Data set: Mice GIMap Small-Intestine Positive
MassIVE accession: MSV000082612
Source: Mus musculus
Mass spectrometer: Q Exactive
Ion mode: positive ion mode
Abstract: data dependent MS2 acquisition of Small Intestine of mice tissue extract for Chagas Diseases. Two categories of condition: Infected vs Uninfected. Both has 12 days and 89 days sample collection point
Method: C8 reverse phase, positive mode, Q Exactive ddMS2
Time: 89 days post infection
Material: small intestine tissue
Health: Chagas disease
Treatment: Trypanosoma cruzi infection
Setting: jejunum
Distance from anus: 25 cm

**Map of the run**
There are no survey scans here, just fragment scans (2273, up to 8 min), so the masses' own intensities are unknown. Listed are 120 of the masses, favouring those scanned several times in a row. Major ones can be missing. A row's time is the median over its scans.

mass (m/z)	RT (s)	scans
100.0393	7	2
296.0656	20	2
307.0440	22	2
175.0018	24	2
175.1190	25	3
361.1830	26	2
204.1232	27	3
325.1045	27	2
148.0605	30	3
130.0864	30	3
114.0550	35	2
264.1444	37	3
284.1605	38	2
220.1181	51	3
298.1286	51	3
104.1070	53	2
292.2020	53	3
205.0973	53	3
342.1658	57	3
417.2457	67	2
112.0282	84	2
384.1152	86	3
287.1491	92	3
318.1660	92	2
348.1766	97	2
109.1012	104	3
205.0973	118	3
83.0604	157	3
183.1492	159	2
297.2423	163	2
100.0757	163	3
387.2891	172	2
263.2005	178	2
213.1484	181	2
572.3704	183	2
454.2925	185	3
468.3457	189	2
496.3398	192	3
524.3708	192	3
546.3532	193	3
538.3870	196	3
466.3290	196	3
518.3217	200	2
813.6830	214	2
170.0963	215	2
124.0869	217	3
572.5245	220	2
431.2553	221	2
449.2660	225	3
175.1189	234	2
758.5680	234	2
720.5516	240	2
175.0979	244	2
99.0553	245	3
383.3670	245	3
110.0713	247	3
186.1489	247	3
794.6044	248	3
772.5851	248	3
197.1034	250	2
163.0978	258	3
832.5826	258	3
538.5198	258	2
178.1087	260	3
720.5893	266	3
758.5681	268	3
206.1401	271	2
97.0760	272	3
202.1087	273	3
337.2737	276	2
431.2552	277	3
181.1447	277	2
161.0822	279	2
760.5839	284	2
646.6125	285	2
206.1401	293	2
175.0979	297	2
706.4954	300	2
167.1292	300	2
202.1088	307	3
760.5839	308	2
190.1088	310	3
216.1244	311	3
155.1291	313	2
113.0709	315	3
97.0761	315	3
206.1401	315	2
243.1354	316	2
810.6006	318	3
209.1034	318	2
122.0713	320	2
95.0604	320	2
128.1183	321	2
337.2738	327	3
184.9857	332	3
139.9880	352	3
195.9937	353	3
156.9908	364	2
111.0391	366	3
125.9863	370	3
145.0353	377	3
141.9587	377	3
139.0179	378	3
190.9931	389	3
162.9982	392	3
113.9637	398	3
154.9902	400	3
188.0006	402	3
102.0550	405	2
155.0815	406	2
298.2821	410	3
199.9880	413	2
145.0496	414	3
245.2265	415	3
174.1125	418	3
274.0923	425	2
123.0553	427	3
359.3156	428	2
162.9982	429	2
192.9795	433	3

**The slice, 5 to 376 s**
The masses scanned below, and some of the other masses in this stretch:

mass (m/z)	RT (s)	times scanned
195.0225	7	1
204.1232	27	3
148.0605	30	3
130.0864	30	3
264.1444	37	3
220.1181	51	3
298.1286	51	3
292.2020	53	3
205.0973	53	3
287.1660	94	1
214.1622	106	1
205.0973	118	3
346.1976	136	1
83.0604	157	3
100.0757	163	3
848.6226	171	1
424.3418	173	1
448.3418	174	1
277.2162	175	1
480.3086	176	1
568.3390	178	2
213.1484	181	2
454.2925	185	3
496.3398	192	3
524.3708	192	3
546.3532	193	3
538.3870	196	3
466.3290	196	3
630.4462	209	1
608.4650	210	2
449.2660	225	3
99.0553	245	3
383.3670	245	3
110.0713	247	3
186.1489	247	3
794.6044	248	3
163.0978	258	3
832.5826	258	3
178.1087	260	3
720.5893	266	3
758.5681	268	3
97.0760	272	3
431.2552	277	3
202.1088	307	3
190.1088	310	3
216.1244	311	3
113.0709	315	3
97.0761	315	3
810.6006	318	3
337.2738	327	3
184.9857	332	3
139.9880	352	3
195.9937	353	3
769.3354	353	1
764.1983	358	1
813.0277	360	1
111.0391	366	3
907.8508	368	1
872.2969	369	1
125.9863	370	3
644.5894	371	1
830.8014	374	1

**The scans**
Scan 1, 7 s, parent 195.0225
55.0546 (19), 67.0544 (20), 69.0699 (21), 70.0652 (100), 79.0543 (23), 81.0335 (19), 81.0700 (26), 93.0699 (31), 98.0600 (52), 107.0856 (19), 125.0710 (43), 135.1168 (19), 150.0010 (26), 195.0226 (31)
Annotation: Precursor loses CH3NO to 150.0010. By mass alone: 81.0335 C5H5O+, 79.0543 C6H7+, 67.0544 C5H7+.

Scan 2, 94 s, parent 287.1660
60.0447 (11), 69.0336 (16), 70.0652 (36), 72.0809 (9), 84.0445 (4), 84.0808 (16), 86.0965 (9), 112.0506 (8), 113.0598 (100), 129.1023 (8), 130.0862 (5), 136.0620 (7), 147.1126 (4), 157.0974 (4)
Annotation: By mass alone: 113.0598 C6H9O2+, 84.0808 C5H10N+, 70.0652 C4H8N+, 69.0336 C4H5O+, 60.0447 C2H6NO+. Commonly read as 84.0808 (lysine or pipecolate immonium), 70.0652 (proline immonium), though other structures fit.

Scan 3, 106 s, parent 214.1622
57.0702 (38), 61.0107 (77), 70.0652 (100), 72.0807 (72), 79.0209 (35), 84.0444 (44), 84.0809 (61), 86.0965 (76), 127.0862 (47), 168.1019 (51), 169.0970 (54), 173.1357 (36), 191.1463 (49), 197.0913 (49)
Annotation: Tentative composition C12H24NS+. The call may need more than this one scan.

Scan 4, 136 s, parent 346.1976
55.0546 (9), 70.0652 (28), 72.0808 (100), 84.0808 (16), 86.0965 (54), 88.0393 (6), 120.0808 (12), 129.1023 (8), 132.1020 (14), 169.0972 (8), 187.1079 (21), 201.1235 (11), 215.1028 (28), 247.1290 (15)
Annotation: Tentative composition C15H28N3O6+. Estimated probability 0.69.

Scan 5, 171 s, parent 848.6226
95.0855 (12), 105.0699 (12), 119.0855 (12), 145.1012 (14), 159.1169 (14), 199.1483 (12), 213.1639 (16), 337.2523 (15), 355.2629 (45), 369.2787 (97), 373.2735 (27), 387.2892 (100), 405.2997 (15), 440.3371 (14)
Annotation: By mass alone: 159.1169 C12H15+, 145.1012 C11H13+, 119.0855 C9H11+, 105.0699 C8H9+, 95.0855 C7H11+.

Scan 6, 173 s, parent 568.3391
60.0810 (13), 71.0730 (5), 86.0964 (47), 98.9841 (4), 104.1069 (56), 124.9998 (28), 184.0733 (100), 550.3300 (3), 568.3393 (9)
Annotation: [M+H]+ of LPC 22:6, C30H50NO7P (rule-based lipid annotation).

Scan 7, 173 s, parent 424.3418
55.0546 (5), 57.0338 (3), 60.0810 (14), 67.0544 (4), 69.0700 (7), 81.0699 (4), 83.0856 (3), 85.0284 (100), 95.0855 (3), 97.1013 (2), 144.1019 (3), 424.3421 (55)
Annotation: Ion formula C25H46NO4+; adduct and structure open. Estimated probability 1.00. Class: Fatty Acyls.

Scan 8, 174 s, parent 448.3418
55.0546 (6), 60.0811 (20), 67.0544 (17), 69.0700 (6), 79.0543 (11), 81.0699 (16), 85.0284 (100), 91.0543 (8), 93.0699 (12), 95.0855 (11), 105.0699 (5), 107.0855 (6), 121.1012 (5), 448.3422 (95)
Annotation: CAR 20:4, C27H45NO4, [M+H]+ (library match). (acylcarnitine)

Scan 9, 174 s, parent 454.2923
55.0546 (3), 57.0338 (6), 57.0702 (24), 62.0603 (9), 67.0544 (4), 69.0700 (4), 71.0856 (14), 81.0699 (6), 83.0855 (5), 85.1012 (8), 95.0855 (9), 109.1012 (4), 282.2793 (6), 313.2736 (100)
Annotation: Lipid: LPE 16:0 (C21H44NO7P, [M+H]+).

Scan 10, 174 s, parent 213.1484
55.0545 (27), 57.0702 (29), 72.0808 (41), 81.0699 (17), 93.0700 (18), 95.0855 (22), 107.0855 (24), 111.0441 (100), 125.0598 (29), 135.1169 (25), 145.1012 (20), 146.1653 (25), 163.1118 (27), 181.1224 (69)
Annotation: Likely formula C12H20O3 ([M+H]+, ion C12H21O3+). Estimated probability 0.90.

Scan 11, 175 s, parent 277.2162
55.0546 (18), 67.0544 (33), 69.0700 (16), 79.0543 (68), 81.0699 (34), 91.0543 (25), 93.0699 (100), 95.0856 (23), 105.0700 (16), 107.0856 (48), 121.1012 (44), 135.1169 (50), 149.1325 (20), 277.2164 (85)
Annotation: [M+H-H2O]+ of FA 18:3;O, C18H30O3; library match, given at the level the spectrum supports. Compound class: fatty acid.

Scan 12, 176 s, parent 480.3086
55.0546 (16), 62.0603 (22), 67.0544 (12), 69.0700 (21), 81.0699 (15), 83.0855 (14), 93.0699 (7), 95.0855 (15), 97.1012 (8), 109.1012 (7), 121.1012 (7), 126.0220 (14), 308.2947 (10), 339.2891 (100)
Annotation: [M+H]+ of LPE 18:1, C23H46NO7P (rule-based lipid annotation).

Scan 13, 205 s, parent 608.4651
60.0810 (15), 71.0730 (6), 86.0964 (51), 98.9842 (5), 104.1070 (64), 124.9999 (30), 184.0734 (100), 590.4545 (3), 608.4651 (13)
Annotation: Level 3: LPC 24:0 | C32H66NO7P | [M+H]+.

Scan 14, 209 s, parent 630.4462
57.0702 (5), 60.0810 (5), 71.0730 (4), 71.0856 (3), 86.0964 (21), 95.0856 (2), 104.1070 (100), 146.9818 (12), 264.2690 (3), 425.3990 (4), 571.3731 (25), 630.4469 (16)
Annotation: Appears at about the same time as scan 13, and together they fit one molecule, C32H66NO7P, as [M+H]+ there and [M+Na]+ here. Precursor loses C3H9N to 571.3731. Tentatively the lipid LPC 24:0 (C32H66NO7P, [M+Na]+). Estimated probability 0.53.

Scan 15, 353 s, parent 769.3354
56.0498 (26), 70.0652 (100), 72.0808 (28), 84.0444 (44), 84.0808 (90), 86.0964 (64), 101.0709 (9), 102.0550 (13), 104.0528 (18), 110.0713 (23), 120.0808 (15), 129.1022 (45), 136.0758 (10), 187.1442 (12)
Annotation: By mass alone: 129.1022 C6H13N2O+, 86.0964 C5H12N+, 84.0808 C5H10N+, 84.0444 C4H6NO+, 70.0652 C4H8N+. Commonly read as 86.0964 (leucine or isoleucine immonium), 84.0808 (lysine or pipecolate immonium), 84.0444 (glutamate or glutamine fragment), though other structures fit.

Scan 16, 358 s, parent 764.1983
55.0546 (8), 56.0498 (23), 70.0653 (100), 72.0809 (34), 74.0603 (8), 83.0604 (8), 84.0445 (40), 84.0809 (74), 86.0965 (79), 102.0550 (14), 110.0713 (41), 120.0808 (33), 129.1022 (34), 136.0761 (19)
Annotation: By mass alone: 110.0713 C5H8N3+, 86.0965 C5H12N+, 84.0809 C5H10N+, 84.0445 C4H6NO+, 70.0653 C4H8N+. Commonly read as 110.0713 (histidine immonium), 86.0965 (leucine or isoleucine immonium), 84.0809 (lysine or pipecolate immonium), though other structures fit.

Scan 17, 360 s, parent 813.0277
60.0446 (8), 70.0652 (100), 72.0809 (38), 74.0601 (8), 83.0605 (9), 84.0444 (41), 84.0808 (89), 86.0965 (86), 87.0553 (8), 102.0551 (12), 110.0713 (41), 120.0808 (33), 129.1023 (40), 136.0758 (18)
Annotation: By mass alone: 110.0713 C5H8N3+, 86.0965 C5H12N+, 84.0808 C5H10N+, 84.0444 C4H6NO+, 70.0652 C4H8N+. Commonly read as 110.0713 (histidine immonium), 84.0808 (lysine or pipecolate immonium), 84.0444 (glutamate or glutamine fragment), though other structures fit.

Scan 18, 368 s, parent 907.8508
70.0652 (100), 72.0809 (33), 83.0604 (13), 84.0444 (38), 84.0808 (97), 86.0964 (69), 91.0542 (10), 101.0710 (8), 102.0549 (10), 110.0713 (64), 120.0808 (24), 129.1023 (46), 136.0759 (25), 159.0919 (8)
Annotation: By mass alone: 129.1023 C6H13N2O+, 110.0713 C5H8N3+, 86.0964 C5H12N+, 84.0808 C5H10N+, 70.0652 C4H8N+. Commonly read as 110.0713 (histidine immonium), 86.0964 (leucine or isoleucine immonium), 84.0808 (lysine or pipecolate immonium), though other structures fit.

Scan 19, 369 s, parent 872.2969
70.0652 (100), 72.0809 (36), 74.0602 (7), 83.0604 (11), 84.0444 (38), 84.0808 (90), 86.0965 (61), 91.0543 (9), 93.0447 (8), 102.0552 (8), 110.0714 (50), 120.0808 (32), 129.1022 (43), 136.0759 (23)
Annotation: By mass alone: 129.1022 C6H13N2O+, 110.0714 C5H8N3+, 86.0965 C5H12N+, 84.0808 C5H10N+, 70.0652 C4H8N+. Commonly read as 110.0714 (histidine immonium), 86.0965 (leucine or isoleucine immonium), 84.0808 (lysine or pipecolate immonium), though other structures fit.

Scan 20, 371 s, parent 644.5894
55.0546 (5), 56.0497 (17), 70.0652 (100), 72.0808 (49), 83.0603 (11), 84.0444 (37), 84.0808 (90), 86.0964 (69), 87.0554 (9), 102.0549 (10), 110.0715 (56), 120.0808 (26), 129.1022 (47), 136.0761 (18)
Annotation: By mass alone: 110.0715 C5H8N3+, 86.0964 C5H12N+, 84.0808 C5H10N+, 72.0808 C4H10N+, 70.0652 C4H8N+. Commonly read as 110.0715 (histidine immonium), 86.0964 (leucine or isoleucine immonium), 84.0808 (lysine or pipecolate immonium), though other structures fit.

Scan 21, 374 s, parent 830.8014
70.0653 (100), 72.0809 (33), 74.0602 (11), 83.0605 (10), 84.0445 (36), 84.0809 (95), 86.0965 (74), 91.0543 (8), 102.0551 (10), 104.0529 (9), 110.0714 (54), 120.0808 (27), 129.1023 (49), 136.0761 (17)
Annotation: By mass alone: 129.1023 C6H13N2O+, 110.0714 C5H8N3+, 86.0965 C5H12N+, 84.0809 C5H10N+, 70.0653 C4H8N+. Commonly read as 110.0714 (histidine immonium), 86.0965 (leucine or isoleucine immonium), 84.0809 (lysine or pipecolate immonium), though other structures fit.

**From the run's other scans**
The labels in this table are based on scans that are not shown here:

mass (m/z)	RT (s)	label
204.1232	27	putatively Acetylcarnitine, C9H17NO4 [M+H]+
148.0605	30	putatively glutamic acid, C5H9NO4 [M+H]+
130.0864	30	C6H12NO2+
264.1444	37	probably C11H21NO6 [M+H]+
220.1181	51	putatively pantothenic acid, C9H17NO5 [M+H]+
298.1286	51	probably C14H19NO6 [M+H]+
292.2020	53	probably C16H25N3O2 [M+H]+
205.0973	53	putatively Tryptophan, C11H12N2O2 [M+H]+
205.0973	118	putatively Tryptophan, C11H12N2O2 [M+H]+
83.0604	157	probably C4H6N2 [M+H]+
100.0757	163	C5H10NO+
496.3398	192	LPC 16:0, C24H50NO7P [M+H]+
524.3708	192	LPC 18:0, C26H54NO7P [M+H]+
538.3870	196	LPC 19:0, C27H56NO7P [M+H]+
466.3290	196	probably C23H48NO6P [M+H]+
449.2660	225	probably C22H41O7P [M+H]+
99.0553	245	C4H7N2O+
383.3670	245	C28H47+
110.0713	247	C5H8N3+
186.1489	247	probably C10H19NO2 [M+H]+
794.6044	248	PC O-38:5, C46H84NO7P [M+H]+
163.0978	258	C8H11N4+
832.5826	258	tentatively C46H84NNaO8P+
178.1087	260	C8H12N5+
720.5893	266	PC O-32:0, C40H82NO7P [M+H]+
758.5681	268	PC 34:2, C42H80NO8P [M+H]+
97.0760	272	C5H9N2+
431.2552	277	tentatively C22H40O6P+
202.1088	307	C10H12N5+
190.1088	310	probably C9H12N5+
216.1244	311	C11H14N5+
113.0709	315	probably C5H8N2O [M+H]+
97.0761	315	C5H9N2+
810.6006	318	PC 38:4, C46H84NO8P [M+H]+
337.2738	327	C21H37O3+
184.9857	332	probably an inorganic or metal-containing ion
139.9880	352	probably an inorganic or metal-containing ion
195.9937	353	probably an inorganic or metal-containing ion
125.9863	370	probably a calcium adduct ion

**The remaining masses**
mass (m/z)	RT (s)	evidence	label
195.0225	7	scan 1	unlabelled
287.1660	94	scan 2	unlabelled
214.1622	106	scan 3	tentatively C12H24NS+
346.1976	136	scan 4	tentatively C15H28N3O6+
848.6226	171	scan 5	unlabelled
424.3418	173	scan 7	C25H46NO4+
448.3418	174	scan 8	putatively CAR 20:4, C27H45NO4 [M+H]+
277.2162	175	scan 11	putatively FA 18:3;O, C18H30O3 [M+H-H2O]+
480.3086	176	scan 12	LPE 18:1, C23H46NO7P [M+H]+
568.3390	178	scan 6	LPC 22:6, C30H50NO7P [M+H]+
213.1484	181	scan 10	probably C12H20O3 [M+H]+
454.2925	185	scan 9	LPE 16:0, C21H44NO7P [M+H]+
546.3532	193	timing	probably [M+Na]+ of the molecule that gives 524.3708 (LPC 18:0)
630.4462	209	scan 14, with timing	probably [M+Na]+ of the molecule that gives 608.4650 (LPC 24:0)
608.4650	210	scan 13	LPC 24:0, C32H66NO7P [M+H]+
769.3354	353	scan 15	unlabelled
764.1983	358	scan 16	unlabelled
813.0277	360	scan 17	unlabelled
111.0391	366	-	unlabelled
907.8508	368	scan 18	unlabelled
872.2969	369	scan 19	unlabelled
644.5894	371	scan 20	unlabelled
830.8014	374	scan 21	unlabelled

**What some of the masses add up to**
- At 192 s, 2 masses probably come from one molecule, LPC 18:0 (C26H54NO7P): 524.3708 [M+H]+ and 546.3532 [M+Na]+.
- At 210 s, 2 masses probably come from one molecule, LPC 24:0 (C32H66NO7P): 608.4650 [M+H]+ and 630.4462 [M+Na]+.